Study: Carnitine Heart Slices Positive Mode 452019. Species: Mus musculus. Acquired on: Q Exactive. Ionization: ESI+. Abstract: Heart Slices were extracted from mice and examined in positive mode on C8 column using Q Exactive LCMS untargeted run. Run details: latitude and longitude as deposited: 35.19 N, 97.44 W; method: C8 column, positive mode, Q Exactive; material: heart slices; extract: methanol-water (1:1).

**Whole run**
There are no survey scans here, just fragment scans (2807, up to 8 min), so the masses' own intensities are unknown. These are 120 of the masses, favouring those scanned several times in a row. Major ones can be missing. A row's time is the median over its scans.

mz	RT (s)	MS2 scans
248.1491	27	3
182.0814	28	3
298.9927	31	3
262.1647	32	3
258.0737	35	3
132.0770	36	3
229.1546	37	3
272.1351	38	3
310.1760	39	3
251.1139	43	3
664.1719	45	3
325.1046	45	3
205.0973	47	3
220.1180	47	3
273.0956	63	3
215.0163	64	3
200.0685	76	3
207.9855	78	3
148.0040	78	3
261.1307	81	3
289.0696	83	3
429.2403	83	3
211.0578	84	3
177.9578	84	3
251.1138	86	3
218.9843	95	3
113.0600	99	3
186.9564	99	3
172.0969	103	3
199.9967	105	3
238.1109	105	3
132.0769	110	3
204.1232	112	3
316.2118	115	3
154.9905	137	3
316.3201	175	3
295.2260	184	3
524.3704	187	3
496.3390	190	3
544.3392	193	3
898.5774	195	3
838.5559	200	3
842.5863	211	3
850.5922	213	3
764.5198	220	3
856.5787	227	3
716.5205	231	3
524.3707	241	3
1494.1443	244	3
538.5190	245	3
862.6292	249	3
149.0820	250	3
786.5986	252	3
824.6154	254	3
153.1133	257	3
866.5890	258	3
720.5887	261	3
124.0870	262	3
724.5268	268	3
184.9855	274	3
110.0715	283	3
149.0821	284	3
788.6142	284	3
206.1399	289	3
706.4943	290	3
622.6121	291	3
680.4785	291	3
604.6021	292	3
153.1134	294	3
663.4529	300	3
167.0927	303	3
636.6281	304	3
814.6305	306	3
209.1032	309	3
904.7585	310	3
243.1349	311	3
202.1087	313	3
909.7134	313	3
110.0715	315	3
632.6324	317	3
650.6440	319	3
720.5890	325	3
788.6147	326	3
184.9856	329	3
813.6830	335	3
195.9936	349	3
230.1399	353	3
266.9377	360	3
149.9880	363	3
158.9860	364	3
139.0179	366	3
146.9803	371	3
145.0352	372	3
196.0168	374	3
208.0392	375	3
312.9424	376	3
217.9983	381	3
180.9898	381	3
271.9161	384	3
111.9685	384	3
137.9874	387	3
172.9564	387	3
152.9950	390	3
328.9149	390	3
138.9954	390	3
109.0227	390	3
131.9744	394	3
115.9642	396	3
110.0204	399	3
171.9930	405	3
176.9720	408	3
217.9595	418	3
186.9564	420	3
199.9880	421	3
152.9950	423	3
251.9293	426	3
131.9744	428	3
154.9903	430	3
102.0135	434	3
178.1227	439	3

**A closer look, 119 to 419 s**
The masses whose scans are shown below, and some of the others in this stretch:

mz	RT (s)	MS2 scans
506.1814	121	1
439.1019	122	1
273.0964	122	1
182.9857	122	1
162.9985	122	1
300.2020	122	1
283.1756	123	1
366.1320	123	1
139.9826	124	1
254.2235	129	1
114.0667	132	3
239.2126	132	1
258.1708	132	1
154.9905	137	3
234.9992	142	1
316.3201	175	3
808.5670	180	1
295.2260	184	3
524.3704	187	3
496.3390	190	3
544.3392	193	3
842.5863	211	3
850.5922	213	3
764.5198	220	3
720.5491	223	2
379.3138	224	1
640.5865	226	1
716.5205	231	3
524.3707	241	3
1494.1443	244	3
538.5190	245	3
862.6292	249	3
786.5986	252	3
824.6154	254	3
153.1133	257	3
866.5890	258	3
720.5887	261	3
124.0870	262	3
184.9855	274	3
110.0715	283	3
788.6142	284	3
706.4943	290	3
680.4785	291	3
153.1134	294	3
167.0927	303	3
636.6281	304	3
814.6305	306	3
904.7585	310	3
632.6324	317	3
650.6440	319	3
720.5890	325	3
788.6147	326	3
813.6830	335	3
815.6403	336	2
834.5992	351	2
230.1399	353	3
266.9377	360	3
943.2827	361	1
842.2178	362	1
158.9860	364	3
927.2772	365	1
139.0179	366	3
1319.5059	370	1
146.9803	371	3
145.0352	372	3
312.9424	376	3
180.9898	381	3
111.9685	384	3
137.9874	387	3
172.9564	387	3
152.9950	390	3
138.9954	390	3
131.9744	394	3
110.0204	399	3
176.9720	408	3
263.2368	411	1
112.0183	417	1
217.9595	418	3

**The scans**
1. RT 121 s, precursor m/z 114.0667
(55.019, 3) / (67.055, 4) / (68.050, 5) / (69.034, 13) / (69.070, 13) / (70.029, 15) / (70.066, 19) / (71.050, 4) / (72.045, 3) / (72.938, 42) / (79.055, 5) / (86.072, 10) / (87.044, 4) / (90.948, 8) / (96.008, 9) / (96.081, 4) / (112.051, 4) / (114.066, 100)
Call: Tentative composition C4H8N3O+. This scan alone may not settle the call.

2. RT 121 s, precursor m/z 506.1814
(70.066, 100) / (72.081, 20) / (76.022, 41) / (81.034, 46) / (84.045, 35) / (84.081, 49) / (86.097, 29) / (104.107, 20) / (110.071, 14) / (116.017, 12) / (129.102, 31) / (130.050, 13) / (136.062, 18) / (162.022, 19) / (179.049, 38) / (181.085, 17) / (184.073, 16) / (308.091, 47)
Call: By mass alone: 130.050 C5H8NO3+, 110.071 C5H8N3+, 104.107 C5H14NO+, 86.097 C5H12N+, 84.081 C5H10N+, 84.045 C4H6NO+, 81.034 C5H5O+, 72.081 C4H10N+, 70.066 C4H8N+. Commonly read as 104.107 (choline), 84.081 (lysine or pipecolate immonium), 84.045 (glutamate or glutamine fragment), though other structures fit.

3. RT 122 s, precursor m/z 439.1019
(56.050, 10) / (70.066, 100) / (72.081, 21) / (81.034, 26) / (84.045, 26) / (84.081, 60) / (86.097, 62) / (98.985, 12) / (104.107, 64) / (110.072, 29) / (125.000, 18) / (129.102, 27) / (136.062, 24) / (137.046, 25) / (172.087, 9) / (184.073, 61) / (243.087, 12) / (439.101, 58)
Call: Tentative composition C17H20N4O8P+. (p = 0.62).
Assigned peaks: 56.050: C3H6N+; 70.066: C4H8N+; 72.081: C4H10N+; 81.034: C5H5O+; 84.045: C4H6NO+; 84.081: C5H10N+; 86.097: C5H12N+; 98.985: H4O4P+; 104.107: C5H14NO+; 110.072: C5H8N3+; 125.000: C2H6O4P+; 129.102: C6H13N2O+; 136.062: C4H10NO4+; 137.046: C5H5N4O+; 172.087: C10H10N3+; 439.101: precursor
Chance of each structure for C17H19N4O8P [M+H]+: Cc1cc2nc3c(O)nc(=O)nc-3n(CC(O)C(O)C3COP(=O)(O)O3)c2cc1C, p=48%; something else, p=52%

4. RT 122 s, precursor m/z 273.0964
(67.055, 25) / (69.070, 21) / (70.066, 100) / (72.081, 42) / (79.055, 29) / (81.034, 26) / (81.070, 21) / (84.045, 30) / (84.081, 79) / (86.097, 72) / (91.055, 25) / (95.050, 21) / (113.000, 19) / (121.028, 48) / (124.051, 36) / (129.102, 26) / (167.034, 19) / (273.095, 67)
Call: By mass alone: 124.051 C5H6N3O+, 95.050 C6H7O+, 91.055 C7H7+, 86.097 C5H12N+, 84.081 C5H10N+, 84.045 C4H6NO+, 81.070 C6H9+, 81.034 C5H5O+, 79.055 C6H7+, 72.081 C4H10N+, 70.066 C4H8N+, 69.070 C5H9+, 67.055 C5H7+. Commonly read as 91.055 (benzyl or tropylium), 86.097 (leucine or isoleucine immonium), 84.081 (lysine or pipecolate immonium), though other structures fit.

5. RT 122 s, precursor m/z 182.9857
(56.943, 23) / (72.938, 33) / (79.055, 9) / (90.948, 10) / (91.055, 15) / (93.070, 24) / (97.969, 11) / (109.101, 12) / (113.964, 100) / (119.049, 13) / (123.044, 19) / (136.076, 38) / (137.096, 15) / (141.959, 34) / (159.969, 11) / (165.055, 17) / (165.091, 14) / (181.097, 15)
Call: Likely inorganic or metal-containing ion. (p = 0.80)

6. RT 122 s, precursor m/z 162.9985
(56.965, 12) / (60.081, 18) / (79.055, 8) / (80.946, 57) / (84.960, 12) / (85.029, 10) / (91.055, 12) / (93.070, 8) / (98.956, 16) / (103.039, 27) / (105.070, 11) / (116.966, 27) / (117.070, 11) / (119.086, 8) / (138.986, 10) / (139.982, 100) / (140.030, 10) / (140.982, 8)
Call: Likely inorganic or metal-containing ion. This scan alone may not settle the call. (p = 0.78)

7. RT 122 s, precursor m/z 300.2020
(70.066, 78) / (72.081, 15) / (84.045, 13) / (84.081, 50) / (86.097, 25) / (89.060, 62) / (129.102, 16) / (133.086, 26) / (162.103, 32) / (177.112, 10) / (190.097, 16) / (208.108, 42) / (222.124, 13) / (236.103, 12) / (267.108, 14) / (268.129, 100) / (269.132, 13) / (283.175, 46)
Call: Tentative composition C12H30NO7+. This scan alone may not settle the call. (p = 0.80).
Assigned peaks: 89.060: C4H9O2+; 133.086: C6H13O3+; 283.175: C12H27O7+ loss of NH3

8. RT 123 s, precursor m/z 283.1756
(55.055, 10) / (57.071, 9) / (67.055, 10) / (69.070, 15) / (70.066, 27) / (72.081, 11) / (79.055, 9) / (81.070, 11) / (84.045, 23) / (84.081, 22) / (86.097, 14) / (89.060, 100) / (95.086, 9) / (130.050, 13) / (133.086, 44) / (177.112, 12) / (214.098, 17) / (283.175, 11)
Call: Formula candidates: C13H23N4O3+, score 0.64. The first would be C13H22N4O3 as [M+H]+. If C13H23N4O3+: fragments: 130.050 C5H8NO3+, 95.086 C7H11+, 86.097 C5H12N+, 84.081 C5H10N+, 84.045 C4H6NO+, 81.070 C6H9+, 79.055 C6H7+, 72.081 C4H10N+, 70.066 C4H8N+, 69.070 C5H9+, 67.055 C5H7+, 57.071 C4H9+, 55.055 C4H7+.

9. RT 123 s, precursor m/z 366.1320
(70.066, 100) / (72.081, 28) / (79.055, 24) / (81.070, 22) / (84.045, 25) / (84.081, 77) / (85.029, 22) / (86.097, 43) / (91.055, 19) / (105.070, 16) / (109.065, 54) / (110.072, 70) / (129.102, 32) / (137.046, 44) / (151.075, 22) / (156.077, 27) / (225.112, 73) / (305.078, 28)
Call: By mass alone: 156.077 C6H10N3O2+, 105.070 C8H9+, 91.055 C7H7+, 86.097 C5H12N+, 85.029 C4H5O2+, 84.081 C5H10N+, 84.045 C4H6NO+, 81.070 C6H9+, 79.055 C6H7+, 72.081 C4H10N+, 70.066 C4H8N+. Commonly read as 91.055 (benzyl or tropylium), 84.081 (lysine or pipecolate immonium), 84.045 (glutamate or glutamine fragment), though other structures fit.

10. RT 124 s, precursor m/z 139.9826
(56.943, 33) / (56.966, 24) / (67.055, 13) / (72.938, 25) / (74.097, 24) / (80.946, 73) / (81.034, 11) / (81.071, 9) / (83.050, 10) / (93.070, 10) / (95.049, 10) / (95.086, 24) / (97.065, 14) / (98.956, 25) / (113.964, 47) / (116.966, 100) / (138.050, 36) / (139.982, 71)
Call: Likely inorganic or metal-containing ion. This scan alone may not settle the call. (p = 0.78)

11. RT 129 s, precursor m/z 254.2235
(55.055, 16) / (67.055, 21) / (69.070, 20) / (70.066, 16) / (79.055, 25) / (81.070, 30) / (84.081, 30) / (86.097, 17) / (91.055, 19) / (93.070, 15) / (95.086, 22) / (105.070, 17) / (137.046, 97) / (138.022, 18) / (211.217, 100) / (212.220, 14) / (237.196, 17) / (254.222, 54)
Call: By mass alone: 95.086 C7H11+, 93.070 C7H9+, 86.097 C5H12N+, 84.081 C5H10N+, 81.070 C6H9+, 79.055 C6H7+, 70.066 C4H8N+, 69.070 C5H9+, 67.055 C5H7+, 55.055 C4H7+. Commonly read as 86.097 (leucine or isoleucine immonium), 84.081 (lysine or pipecolate immonium), 70.066 (proline immonium), though other structures fit.

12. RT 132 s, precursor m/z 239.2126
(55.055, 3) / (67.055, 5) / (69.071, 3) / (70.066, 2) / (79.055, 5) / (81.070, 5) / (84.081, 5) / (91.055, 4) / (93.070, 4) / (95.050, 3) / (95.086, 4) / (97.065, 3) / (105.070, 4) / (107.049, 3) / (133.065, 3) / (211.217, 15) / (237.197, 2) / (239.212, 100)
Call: By mass alone: 97.065 C6H9O+, 95.086 C7H11+, 95.050 C6H7O+, 93.070 C7H9+, 84.081 C5H10N+, 81.070 C6H9+, 79.055 C6H7+, 70.066 C4H8N+, 69.071 C5H9+, 67.055 C5H7+, 55.055 C4H7+. Commonly read as 84.081 (lysine or pipecolate immonium), 70.066 (proline immonium), though other structures fit. Formula candidates: C14H27N2O+, score 0.33.

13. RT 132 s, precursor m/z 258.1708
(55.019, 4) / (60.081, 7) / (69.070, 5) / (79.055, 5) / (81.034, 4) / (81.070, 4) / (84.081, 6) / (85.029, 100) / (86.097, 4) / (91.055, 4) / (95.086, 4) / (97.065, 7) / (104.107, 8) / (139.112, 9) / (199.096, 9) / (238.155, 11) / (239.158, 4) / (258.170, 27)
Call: acylcarnitine; CAR 6:1; C13H23NO4; [M+H]+. Double-bond position and branching are not determined.
Assigned peaks: 55.019: C3H3O+; 60.081: C3H10N+; 69.070: C5H9+; 79.055: C6H7+; 84.081: C5H10N+; 85.029: C4H5O2+; 86.097: C5H12N+; 97.065: C6H9O+; 104.107: C5H14NO+; 139.112: C9H15O+; 199.096: C10H15O4+ loss of C3H9N; 258.170: precursor

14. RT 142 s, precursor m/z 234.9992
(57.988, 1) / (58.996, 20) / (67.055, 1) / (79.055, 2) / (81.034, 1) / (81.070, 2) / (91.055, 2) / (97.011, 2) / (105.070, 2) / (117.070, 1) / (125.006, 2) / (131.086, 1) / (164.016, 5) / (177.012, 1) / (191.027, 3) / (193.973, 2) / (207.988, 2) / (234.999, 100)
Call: Ion C10H7N2OS2+, likely [M+H]+ of C10H6N2OS2; structure open. (p = 0.92). Class: Benzothiazoles. This scan alone may not settle the call.
Assigned peaks: 58.996: C2H3S+; 125.006: C6H5OS+; 164.016: C8H6NOS+ loss of C2HNS; 177.012: C8H5N2OS+ loss of C2H2S; 191.027: C9H7N2OS+ loss of CS; 207.988: C9H6NOS2+ loss of HCN; 234.999: precursor
Chance of each structure for C10H6N2OS2 [M+H]+: 2-(1,3-thiazol-2-yl)-1,3-benzothiazol-6-ol, Oc1ccc2nc(-c3nccs3)sc2c1 (in silico), p=16%; something else, p=84%

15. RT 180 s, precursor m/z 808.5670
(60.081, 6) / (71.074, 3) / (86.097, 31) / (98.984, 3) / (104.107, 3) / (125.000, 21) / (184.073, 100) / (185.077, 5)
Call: [M+H]+ of C42H82NO11P; a weak lead is CCCCCCCCCCCCCCCC(=O)OCC(COP(=O)([O-])OCC[N+](C)(C)C)OC(=O)CCCCCCCC1OOC(CCCCCCCC)O1 or something close to it. (p = 0.53). Class: Glycerophospholipids.
Assigned peaks: 60.081: C3H10N+; 86.097: C5H12N+; 125.000: C2H6O4P+; 184.073: C5H15NO4P+
Chance of each structure for C42H82NO11P [M+H]+: CCCCCCCCCCCCCCCC(=O)OCC(COP(=O)([O-])OCC[N+](C)(C)C)OC(=O)CCCCCCCC1OOC(CCCCCCCC)O1, p=33%; something else, p=67%

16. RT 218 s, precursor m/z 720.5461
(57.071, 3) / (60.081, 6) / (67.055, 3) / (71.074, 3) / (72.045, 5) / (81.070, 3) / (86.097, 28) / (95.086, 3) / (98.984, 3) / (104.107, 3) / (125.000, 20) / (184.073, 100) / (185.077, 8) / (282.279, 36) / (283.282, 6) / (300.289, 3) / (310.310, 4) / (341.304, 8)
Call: By mass alone: 86.097 C5H12N+, 60.081 C3H10N+.

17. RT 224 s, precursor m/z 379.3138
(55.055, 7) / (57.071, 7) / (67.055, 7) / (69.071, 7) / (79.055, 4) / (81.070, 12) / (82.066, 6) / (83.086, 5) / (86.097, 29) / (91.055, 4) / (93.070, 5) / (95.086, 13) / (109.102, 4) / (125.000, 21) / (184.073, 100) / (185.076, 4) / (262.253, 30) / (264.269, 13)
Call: By mass alone: 95.086 C7H11+, 86.097 C5H12N+, 83.086 C6H11+, 82.066 C5H8N+, 81.070 C6H9+, 69.071 C5H9+, 67.055 C5H7+, 57.071 C4H9+, 55.055 C4H7+.

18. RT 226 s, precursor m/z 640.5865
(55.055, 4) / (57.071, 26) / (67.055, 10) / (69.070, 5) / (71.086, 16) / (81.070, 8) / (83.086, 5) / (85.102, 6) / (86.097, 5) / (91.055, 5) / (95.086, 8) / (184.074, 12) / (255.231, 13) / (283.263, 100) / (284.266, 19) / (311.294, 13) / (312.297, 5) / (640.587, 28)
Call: Tentative composition C39H78NO5+.
Assigned peaks: 55.055: C4H7+; 57.071: C4H9+; 67.055: C5H7+; 69.070: C5H9+; 71.086: C5H11+; 81.070: C6H9+; 83.086: C6H11+; 85.102: C6H13+; 91.055: C7H7+; 95.086: C7H11+; 255.231: C16H31O2+; 283.263: C18H35O2+; 311.294: C20H39O2+; 640.587: precursor

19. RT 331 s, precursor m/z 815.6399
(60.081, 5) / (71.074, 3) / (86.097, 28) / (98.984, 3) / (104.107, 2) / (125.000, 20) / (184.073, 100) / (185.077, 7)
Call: By mass alone: 86.097 C5H12N+, 60.081 C3H10N+.

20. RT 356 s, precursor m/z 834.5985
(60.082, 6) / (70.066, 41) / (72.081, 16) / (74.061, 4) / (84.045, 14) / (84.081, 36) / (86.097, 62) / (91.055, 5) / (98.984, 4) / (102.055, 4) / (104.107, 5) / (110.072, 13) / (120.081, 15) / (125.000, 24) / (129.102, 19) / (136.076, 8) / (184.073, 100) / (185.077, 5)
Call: Level 3: PC 40:6 | C48H84NO8P | [M+H]+.
Assigned peaks: 60.082: C3H10N+; 70.066: C4H8N+; 72.081: C4H10N+; 84.045: C4H6NO+; 84.081: C5H10N+; 86.097: C5H12N+; 91.055: C7H7+; 98.984: H4O4P+; 102.055: C4H8NO2+; 104.107: C5H14NO+; 120.081: C8H10N+; 125.000: C2H6O4P+; 136.076: C8H10NO+; 184.073: C5H15NO4P+

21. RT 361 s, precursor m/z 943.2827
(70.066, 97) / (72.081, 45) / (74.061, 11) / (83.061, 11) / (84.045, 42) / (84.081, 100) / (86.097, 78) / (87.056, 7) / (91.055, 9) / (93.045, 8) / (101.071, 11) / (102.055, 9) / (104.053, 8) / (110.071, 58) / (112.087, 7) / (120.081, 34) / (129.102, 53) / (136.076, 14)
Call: By mass alone: 120.081 C8H10N+, 112.087 C5H10N3+, 110.071 C5H8N3+, 102.055 C4H8NO2+, 101.071 C4H9N2O+, 93.045 C5H5N2+, 91.055 C7H7+, 87.056 C3H7N2O+, 86.097 C5H12N+, 84.081 C5H10N+, 84.045 C4H6NO+, 83.061 C4H7N2+, 74.061 C3H8NO+, 72.081 C4H10N+, 70.066 C4H8N+. Commonly read as 120.081 (phenylalanine immonium), 110.071 (histidine immonium), 84.081 (lysine or pipecolate immonium), though other structures fit.

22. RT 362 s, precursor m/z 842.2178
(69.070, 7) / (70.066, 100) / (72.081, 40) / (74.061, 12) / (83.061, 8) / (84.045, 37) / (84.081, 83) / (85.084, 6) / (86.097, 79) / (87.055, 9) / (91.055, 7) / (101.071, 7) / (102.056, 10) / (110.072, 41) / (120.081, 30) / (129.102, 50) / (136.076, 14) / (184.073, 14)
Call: By mass alone: 120.081 C8H10N+, 110.072 C5H8N3+, 102.056 C4H8NO2+, 101.071 C4H9N2O+, 91.055 C7H7+, 87.055 C3H7N2O+, 86.097 C5H12N+, 84.081 C5H10N+, 84.045 C4H6NO+, 83.061 C4H7N2+, 74.061 C3H8NO+, 72.081 C4H10N+, 70.066 C4H8N+, 69.070 C5H9+. Commonly read as 120.081 (phenylalanine immonium), 110.072 (histidine immonium), 84.081 (lysine or pipecolate immonium), though other structures fit.

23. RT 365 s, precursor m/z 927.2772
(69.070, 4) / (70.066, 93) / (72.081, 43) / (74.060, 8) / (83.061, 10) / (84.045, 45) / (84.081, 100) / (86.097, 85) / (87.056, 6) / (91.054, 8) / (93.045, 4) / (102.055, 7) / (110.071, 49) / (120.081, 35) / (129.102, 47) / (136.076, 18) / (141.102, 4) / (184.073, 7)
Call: By mass alone: 120.081 C8H10N+, 110.071 C5H8N3+, 102.055 C4H8NO2+, 91.054 C7H7+, 87.056 C3H7N2O+, 86.097 C5H12N+, 84.081 C5H10N+, 84.045 C4H6NO+, 83.061 C4H7N2+, 74.060 C3H8NO+, 72.081 C4H10N+, 70.066 C4H8N+. Commonly read as 120.081 (phenylalanine immonium), 110.071 (histidine immonium), 84.081 (lysine or pipecolate immonium), though other structures fit.

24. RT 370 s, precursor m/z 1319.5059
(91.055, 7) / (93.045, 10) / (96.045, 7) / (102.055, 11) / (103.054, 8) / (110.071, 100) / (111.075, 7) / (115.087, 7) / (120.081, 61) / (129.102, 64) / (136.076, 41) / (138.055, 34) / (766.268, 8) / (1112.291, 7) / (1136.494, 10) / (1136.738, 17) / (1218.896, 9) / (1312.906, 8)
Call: By mass alone: 120.081 C8H10N+, 115.087 C5H11N2O+, 110.071 C5H8N3+, 103.054 C8H7+, 102.055 C4H8NO2+, 93.045 C5H5N2+, 91.055 C7H7+. Commonly read as 120.081 (phenylalanine immonium), 110.071 (histidine immonium), though other structures fit.

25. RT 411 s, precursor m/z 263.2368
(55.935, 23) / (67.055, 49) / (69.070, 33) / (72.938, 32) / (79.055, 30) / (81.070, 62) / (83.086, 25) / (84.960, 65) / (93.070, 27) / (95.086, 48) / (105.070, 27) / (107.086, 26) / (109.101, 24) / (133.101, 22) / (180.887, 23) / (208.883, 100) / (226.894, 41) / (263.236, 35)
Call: The ion is C18H31O+. (p = 0.96).
Assigned peaks: 67.055: C5H7+; 69.070: C5H9+; 79.055: C6H7+; 81.070: C6H9+; 83.086: C6H11+; 93.070: C7H9+; 95.086: C7H11+; 105.070: C8H9+; 107.086: C8H11+; 109.101: C8H13+; 133.101: C10H13+; 263.236: precursor

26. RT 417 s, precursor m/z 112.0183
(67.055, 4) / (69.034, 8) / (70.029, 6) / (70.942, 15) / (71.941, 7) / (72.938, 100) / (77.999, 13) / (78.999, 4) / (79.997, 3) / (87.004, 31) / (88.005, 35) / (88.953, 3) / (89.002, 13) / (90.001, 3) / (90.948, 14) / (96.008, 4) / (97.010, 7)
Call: Not annotated.

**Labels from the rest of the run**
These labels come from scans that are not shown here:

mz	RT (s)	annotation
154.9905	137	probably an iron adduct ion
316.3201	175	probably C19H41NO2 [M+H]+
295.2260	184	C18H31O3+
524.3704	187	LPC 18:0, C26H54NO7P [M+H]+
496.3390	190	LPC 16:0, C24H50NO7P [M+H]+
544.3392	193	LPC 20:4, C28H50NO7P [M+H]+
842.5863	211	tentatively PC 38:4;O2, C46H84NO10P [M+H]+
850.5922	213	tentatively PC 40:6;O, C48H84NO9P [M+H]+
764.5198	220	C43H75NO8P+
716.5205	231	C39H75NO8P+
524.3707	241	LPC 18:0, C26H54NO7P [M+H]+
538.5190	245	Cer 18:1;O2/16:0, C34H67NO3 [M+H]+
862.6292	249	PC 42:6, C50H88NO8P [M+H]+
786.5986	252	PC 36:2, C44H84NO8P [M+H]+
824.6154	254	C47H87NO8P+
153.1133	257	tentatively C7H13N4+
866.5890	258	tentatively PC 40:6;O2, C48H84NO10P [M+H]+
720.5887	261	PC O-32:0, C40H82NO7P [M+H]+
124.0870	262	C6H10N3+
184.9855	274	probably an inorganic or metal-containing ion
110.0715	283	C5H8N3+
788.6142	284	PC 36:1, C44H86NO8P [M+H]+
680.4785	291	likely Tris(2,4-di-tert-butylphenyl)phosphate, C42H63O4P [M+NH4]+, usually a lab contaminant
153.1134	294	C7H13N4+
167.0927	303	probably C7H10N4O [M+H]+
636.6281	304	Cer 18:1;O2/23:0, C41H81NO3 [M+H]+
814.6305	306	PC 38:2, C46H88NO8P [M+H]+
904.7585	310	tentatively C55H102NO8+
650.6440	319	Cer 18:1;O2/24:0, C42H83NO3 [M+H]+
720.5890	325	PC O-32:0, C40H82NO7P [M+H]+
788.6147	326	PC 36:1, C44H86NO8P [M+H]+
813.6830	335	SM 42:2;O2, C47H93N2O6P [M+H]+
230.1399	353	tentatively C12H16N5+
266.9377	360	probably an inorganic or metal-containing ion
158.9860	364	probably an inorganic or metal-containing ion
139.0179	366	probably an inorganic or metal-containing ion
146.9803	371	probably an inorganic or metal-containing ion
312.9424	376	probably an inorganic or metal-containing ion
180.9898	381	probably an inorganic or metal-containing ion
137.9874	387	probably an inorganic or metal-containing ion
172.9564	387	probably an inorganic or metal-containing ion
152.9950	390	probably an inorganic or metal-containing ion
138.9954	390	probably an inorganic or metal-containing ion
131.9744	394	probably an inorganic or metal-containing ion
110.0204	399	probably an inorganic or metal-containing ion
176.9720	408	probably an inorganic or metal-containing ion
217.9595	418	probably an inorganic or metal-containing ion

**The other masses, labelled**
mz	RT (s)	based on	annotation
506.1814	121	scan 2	not assigned
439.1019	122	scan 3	tentatively C17H20N4O8P+
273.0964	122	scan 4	not assigned
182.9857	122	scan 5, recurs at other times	probably an inorganic or metal-containing ion (perhaps background, or a peak's tail)
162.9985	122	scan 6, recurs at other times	probably an inorganic or metal-containing ion (perhaps background, or a peak's tail)
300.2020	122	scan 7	tentatively C12H30NO7+
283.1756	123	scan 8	not assigned
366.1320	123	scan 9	not assigned
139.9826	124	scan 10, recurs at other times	probably an inorganic or metal-containing ion (perhaps background, or a peak's tail)
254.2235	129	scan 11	not assigned
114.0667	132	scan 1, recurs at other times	tentatively C4H8N3O+ (perhaps background, or a peak's tail)
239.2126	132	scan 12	not assigned
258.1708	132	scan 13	CAR 6:1, C13H23NO4 [M+H]+
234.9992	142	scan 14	probably C10H6N2OS2 [M+H]+
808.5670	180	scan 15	tentatively CCCCCCCCCCCCCCCC(=O)OCC(COP(=O)([O-])OCC[N+](C)(C)C)OC(=O)CCCCCCCC1OOC(CCCCCCCC)O1 or an isomer, C42H82NO11P [M+H]+
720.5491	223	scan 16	not assigned
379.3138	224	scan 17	not assigned
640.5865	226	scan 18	tentatively C39H78NO5+
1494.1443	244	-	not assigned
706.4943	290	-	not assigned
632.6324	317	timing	probably [M+H-H2O]+ of the molecule that gives 650.6440 (Cer 18:1;O2/24:0)
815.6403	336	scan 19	not assigned
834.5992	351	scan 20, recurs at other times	PC 40:6, C48H84NO8P [M+H]+ (perhaps background, or a peak's tail)
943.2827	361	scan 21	not assigned
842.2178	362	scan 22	not assigned
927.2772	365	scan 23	not assigned
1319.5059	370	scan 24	not assigned
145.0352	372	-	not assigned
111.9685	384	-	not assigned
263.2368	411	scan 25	C18H31O+
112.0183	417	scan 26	not assigned

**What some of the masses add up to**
- At 319 s, 2 masses probably come from one molecule, Cer 18:1;O2/24:0 (C42H83NO3): 650.6440 [M+H]+ and 632.6324 [M+H-H2O]+.